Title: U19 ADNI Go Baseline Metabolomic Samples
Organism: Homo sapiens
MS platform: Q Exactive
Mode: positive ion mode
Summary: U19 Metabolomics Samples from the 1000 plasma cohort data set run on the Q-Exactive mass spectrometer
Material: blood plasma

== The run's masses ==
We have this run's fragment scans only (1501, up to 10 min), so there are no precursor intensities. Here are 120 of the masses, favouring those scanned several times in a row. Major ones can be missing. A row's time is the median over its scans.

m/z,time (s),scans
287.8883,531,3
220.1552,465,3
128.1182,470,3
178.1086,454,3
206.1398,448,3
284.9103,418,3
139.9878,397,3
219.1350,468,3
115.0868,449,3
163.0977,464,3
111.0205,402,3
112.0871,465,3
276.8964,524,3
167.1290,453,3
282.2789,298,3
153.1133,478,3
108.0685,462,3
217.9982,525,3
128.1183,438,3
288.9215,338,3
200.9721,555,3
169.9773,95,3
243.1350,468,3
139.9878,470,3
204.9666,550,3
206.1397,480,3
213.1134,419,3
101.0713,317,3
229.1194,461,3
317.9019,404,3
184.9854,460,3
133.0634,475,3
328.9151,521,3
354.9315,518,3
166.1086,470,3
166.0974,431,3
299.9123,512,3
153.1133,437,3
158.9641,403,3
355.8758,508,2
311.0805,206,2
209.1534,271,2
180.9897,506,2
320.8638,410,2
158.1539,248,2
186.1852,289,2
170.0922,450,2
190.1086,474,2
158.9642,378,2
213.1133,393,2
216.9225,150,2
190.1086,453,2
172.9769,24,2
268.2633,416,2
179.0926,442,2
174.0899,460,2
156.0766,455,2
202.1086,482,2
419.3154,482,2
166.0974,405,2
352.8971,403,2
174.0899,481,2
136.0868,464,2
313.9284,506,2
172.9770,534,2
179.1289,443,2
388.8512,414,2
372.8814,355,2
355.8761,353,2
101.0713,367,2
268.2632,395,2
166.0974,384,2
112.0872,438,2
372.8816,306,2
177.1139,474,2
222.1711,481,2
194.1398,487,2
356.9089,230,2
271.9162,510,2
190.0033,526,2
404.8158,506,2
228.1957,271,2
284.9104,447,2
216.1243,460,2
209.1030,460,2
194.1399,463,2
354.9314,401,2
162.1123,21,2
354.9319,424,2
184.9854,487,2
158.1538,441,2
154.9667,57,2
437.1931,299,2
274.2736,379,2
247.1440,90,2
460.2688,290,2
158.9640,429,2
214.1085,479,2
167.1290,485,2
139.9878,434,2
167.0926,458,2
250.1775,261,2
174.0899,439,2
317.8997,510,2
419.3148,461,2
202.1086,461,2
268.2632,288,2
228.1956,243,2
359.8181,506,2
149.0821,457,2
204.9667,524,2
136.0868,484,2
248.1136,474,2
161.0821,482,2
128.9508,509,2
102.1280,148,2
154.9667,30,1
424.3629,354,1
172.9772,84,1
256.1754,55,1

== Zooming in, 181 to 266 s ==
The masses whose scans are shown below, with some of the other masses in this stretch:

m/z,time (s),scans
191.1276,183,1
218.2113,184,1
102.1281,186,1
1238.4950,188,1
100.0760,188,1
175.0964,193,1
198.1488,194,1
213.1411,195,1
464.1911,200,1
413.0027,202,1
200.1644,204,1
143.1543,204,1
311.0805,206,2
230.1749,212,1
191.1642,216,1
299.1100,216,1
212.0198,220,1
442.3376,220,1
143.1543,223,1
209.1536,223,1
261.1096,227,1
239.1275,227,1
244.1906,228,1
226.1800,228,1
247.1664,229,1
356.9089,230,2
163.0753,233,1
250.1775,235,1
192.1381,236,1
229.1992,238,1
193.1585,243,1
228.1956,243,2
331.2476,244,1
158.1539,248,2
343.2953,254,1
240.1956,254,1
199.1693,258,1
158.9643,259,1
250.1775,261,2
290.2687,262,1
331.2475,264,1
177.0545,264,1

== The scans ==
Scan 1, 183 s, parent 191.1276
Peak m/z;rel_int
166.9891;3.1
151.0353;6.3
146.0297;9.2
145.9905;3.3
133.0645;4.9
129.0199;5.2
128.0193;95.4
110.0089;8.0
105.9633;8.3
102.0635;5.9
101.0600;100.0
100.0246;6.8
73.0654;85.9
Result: C9H19O4+; most likely C9H18O4 as [M+H]+. No structure assigned. Estimated probability 0.96.
Fragment ions: 73.0654 = C4H9O+; 101.0600 = C5H9O2+
Structure candidates for C9H18O4 [M+H]+, most likely first: 1-(1-methoxypropan-2-yloxy)propan-2-yl acetate, COCC(C)OCC(C)OC(C)=O, p=0.35; not listed, p=0.65

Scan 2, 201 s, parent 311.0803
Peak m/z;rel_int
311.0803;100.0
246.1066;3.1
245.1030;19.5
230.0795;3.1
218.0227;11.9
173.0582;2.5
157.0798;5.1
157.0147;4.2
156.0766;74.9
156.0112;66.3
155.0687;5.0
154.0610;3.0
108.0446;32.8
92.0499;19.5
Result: Level 2: Sulfadimethoxine | C12H14N4O4S | [M+H]+ | c1(OC)cc(NS(=O)(=O)c2ccc(N)cc2)nc(OC)n1 Alternative with the same formula: Sulfadoxine (COc1ncnc(NS(=O)(=O)c2ccc(N)cc2)c1OC).
Fragment ions: 92.0499 = C6H6N+; 108.0446 = C6H6NO+; 154.0610 = C6H8N3O2+; 156.0112 = C6H6NO2S+; 156.0766 = C6H10N3O2+; 218.0227 = C6H8N3O4S+; 245.1030 = C12H13N4O2+; 311.0803 = C12H15N4O4S+ precursor

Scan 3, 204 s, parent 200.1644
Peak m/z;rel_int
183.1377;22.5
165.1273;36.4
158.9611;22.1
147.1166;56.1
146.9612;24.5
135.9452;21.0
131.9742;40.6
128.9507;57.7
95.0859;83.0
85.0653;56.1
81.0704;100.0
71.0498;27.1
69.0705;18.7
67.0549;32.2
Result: Composition C11H22NO2+; not identified further. Estimated probability 0.96.
Fragment ions: 67.0549 = C5H7+; 69.0705 = C5H9+; 71.0498 = C4H7O+; 81.0704 = C6H9+; 85.0653 = C5H9O+; 95.0859 = C7H11+; 147.1166 = C11H15+; 165.1273 = C11H17O+; 183.1377 = C11H19O2+

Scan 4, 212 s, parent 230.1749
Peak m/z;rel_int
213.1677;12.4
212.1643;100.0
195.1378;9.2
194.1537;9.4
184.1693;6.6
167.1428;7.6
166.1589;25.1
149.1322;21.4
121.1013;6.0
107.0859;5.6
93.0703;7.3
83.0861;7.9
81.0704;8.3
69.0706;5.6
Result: C12H24NO3+; most likely C12H23NO3 as [M+H]+. No structure assigned. Estimated probability 0.97. Class: Fatty Acyls.
Fragment ions: 69.0706 = C5H9+; 81.0704 = C6H9+; 83.0861 = C6H11+; 93.0703 = C7H9+; 107.0859 = C8H11+; 121.1013 = C9H13+; 149.1322 = C11H17+; 166.1589 = C11H20N+; 167.1428 = C11H19O+; 184.1693 = C11H22NO+; 194.1537 = C12H20NO+; 195.1378 = C12H19O2+; 212.1643 = C12H22NO2+
Structure candidates for C12H23NO3 [M+H]+, most likely first: 12-amino-12-oxododecanoic acid, NC(=O)CCCCCCCCCCC(=O)O (in silico), p=0.21; not listed, p=0.79

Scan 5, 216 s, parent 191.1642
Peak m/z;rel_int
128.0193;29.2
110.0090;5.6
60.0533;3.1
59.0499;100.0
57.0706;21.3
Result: C10H23O3+; most likely C10H22O3 as [M+H]+. No structure assigned. Estimated probability 0.92.
Fragment ions: 57.0706 = C4H9+; 59.0499 = C3H7O+
Structure candidates for C10H22O3 [M+H]+, most likely first: 1-(1-butoxypropan-2-yloxy)propan-2-ol, CCCCOCC(C)OCC(C)O, p=0.27; 2-(2-butoxypropoxy)propan-1-ol, CCCCOC(C)COC(C)CO, p=0.05; 3-(3-butoxypropoxy)propan-1-ol, CCCCOCCCOCCCO (in silico), p=0.03; 1-(2-butoxypropoxy)propan-2-ol, CCCCOC(C)COCC(C)O, p=0.03; not listed, p=0.62

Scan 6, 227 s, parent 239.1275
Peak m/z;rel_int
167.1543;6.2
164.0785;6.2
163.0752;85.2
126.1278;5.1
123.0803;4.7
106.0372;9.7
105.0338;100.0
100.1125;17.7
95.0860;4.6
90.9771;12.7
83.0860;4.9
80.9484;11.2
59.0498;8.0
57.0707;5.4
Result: C13H19O4+; most likely C13H18O4 as [M+H]+. No structure assigned. Estimated probability 0.97.
Fragment ions: 57.0707 = C4H9+; 59.0498 = C3H7O+; 83.0860 = C6H11+; 95.0860 = C7H11+; 105.0338 = C7H5O+; 123.0803 = C8H11O+; 163.0752 = C10H11O2+
Structure candidates for C13H18O4 [M+H]+, most likely first: 1-(1-hydroxypropan-2-yloxy)propan-2-yl benzoate, CC(CO)OCC(C)OC(=O)c1ccccc1, p=0.05; 3-(3-hydroxypropoxy)propyl benzoate, O=C(OCCCOCCCO)c1ccccc1, p=0.04; 1-(2-hydroxypropoxy)propan-2-yl benzoate, CC(O)COCC(C)OC(=O)c1ccccc1, p=0.03; not listed, p=0.88

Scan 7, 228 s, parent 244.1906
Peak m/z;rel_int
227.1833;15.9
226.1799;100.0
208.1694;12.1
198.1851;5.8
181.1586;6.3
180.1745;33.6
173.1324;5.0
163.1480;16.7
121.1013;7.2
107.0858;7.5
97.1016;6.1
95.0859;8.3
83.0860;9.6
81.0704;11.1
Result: C13H26NO3+; most likely C13H25NO3 as [M+H]+. No structure assigned. Estimated probability 0.98.
Fragment ions: 81.0704 = C6H9+; 83.0860 = C6H11+; 95.0859 = C7H11+; 97.1016 = C7H13+; 107.0858 = C8H11+; 121.1013 = C9H13+; 163.1480 = C12H19+; 173.1324 = C13H17+; 180.1745 = C12H22N+; 181.1586 = C12H21O+; 198.1851 = C12H24NO+; 208.1694 = C13H22NO+; 226.1799 = C13H24NO2+
Structure candidates for C13H25NO3 [M+H]+, most likely first: 13-amino-13-oxotridecanoic acid, NC(=O)CCCCCCCCCCCC(=O)O (in silico), p=0.21; not listed, p=0.79

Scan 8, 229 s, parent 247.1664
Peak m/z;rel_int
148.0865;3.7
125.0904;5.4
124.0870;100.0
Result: Composition C12H19N6+; not identified further. Estimated probability 0.97.
Fragment ions: 124.0870 = C6H10N3+

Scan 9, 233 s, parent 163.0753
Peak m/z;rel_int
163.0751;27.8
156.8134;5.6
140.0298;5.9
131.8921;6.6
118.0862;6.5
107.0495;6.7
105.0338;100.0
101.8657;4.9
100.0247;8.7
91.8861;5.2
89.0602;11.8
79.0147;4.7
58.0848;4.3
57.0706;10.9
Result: C10H11O2+; most likely C10H10O2 as [M+H]+. No structure assigned. Estimated probability 0.90.
Fragment ions: 105.0338 = C7H5O+; 107.0495 = C7H7O+; 163.0751 = C10H11O2+ precursor
Structure candidates for C10H10O2 [M+H]+, most likely first: Benzoylacetone, CC(=O)CC(=O)c1ccccc1, p=0.26; 5-methylidene-4-oxatricyclo[5.2.1.02,6]dec-8-en-3-one, C=C1OC(=O)C2C3C=CC(C3)C12, p=0.11; Allyl benzoate, C=CCOC(=O)c1ccccc1, p=0.09; not listed, p=0.54

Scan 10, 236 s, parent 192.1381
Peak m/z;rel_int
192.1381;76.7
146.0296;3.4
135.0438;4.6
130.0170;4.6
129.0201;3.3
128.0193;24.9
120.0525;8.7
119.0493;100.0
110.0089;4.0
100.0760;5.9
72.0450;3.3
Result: Composition C12H18NO+; not identified further. Estimated probability 1.00. Class: Benzene and substituted derivatives.
Fragment ions: 100.0760 = C5H10NO+; 119.0493 = C8H7O+; 192.1381 = C12H18NO+ precursor

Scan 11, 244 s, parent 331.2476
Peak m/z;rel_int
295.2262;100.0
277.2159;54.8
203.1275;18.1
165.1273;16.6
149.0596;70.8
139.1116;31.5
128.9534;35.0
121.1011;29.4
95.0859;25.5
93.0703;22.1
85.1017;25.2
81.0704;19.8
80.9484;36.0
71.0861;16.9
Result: C18H35O5+; most likely C18H34O5 as [M+H]+. No structure assigned. Estimated probability 0.95.
Fragment ions: 71.0861 = C5H11+; 81.0704 = C6H9+; 85.1017 = C6H13+; 93.0703 = C7H9+; 95.0859 = C7H11+; 121.1011 = C9H13+; 139.1116 = C9H15O+; 149.0596 = C9H9O2+; 165.1273 = C11H17O+; 203.1275 = C10H19O4+; 277.2159 = C18H29O2+; 295.2262 = C18H31O3+

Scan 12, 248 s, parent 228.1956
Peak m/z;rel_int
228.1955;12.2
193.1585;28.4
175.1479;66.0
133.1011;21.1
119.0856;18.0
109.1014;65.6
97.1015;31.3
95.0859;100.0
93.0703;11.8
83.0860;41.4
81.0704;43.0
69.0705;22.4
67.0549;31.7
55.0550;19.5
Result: Composition C13H26NO2+; not identified further. Estimated probability 1.00. Class: Fatty Acyls.
Fragment ions: 55.0550 = C4H7+; 67.0549 = C5H7+; 69.0705 = C5H9+; 81.0704 = C6H9+; 83.0860 = C6H11+; 93.0703 = C7H9+; 95.0859 = C7H11+; 97.1015 = C7H13+; 109.1014 = C8H13+; 119.0856 = C9H11+; 133.1011 = C10H13+; 175.1479 = C13H19+; 193.1585 = C13H21O+; 228.1955 = C13H26NO2+ precursor

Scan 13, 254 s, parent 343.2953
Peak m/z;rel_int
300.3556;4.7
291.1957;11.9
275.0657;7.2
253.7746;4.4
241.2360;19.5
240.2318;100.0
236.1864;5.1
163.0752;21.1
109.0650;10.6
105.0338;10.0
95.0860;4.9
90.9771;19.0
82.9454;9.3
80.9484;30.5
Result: Composition C19H39N2O3+; not identified further. Estimated probability 0.99. Class: Carboxylic acids and derivatives.
Fragment ions: 95.0860 = C7H11+; 105.0338 = C7H5O+; 109.0650 = C7H9O+; 163.0752 = C10H11O2+; 240.2318 = C15H30NO+

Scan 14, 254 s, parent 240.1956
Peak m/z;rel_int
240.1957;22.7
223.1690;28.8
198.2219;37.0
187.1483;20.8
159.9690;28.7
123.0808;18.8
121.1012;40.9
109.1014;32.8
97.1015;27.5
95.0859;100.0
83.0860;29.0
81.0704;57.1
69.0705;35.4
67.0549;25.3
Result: Composition C14H26NO2+; not identified further. Estimated probability 0.99.
Fragment ions: 67.0549 = C5H7+; 69.0705 = C5H9+; 81.0704 = C6H9+; 83.0860 = C6H11+; 95.0859 = C7H11+; 97.1015 = C7H13+; 109.1014 = C8H13+; 121.1012 = C9H13+; 123.0808 = C8H11O+; 187.1483 = C14H19+; 223.1690 = C14H23O2+; 240.1957 = C14H26NO2+ precursor

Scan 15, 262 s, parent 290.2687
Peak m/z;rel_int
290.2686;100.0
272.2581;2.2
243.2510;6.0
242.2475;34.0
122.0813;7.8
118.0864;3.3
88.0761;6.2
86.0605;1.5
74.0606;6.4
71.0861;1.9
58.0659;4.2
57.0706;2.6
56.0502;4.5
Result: C16H36NO3+; most likely C16H35NO3 as [M+H]+. No structure assigned. Estimated probability 0.90.
Fragment ions: 56.0502 = C3H6N+; 57.0706 = C4H9+; 58.0659 = C3H8N+; 71.0861 = C5H11+; 74.0606 = C3H8NO+; 86.0605 = C4H8NO+; 88.0761 = C4H10NO+; 118.0864 = C5H12NO2+; 122.0813 = C4H12NO3+; 242.2475 = C15H32NO+; 272.2581 = C16H34NO2+; 290.2686 = C16H36NO3+ precursor
Structure candidates for C16H35NO3 [M+H]+, most likely first: N,N-bis(2-hydroxyethyl)dodecan-1-amine oxide, CCCCCCCCCCCC[N+]([O-])(CCO)CCO, p=0.49; not listed, p=0.51

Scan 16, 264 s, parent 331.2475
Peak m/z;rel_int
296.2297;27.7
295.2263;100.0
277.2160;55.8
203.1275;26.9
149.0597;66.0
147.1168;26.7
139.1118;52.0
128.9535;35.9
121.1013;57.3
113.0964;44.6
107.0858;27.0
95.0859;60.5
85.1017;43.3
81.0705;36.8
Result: Level 3: related to FA 18:1;O2, with +O (+15.9949 Da). That gives C18H34O5 ([M+H]+). The formula is firmer than the structure.
Fragment ions: 81.0705 = C6H9+; 85.1017 = C6H13+; 95.0859 = C7H11+; 107.0858 = C8H11+; 113.0964 = C7H13O+; 121.1013 = C9H13+; 139.1118 = C9H15O+; 147.1168 = C11H15+; 149.0597 = C9H9O2+; 203.1275 = C10H19O4+; 277.2160 = C18H29O2+; 295.2263 = C18H31O3+

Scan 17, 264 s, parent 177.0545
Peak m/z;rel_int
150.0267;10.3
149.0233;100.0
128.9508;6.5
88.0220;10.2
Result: Composition C10H9O3+; not identified further. Possibly formed in the source. Estimated probability 0.97.
Fragment ions: 149.0233 = C8H5O3+

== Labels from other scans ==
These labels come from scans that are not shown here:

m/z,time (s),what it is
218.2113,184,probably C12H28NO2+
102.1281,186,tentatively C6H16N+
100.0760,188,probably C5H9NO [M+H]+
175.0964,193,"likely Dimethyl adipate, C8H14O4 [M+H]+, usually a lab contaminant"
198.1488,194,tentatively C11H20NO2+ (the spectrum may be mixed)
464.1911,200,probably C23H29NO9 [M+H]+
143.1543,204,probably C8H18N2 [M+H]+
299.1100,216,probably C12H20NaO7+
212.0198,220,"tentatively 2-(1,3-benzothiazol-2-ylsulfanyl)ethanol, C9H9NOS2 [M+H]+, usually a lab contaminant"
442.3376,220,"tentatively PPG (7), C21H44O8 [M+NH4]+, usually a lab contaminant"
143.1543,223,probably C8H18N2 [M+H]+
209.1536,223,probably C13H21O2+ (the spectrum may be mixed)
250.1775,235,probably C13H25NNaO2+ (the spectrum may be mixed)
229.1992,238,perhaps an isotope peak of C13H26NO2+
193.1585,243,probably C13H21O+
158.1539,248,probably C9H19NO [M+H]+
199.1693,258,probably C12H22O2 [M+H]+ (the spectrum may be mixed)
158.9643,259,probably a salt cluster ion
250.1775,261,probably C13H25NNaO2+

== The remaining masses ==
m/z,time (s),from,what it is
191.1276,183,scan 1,probably C9H18O4 [M+H]+
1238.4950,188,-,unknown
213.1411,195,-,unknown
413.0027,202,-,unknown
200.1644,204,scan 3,C11H22NO2+
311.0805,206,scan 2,"putatively Sulfadimethoxine or an isomer, C12H14N4O4S [M+H]+, often an added standard"
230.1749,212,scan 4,probably C12H23NO3 [M+H]+
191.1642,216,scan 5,probably C10H22O3 [M+H]+
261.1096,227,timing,probably [M+Na]+ of the molecule that gives 239.1275 (C13H18O4)
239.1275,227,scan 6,probably C13H18O4 [M+H]+
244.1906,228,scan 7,probably C13H25NO3 [M+H]+
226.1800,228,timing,probably [M+H-H2O]+ of the molecule that gives 244.1906 (C13H25NO3)
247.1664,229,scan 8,C12H19N6+
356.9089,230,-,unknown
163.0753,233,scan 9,probably C10H10O2 [M+H]+
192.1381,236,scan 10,C12H18NO+
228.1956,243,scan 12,C13H26NO2+
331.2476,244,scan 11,probably C18H34O5 [M+H]+
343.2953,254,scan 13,C19H39N2O3+
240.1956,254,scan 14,C14H26NO2+
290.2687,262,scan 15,probably C16H35NO3 [M+H]+
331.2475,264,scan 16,probably C18H34O5 [M+H]+
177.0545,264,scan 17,probably C10H9O3+

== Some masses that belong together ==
- At 227 s, 2 masses probably come from one molecule, C13H18O4: 239.1275 [M+H]+ and 261.1096 [M+Na]+.
- At 228 s, 2 masses probably come from one molecule, C13H25NO3: 244.1906 [M+H]+ and 226.1800 [M+H-H2O]+.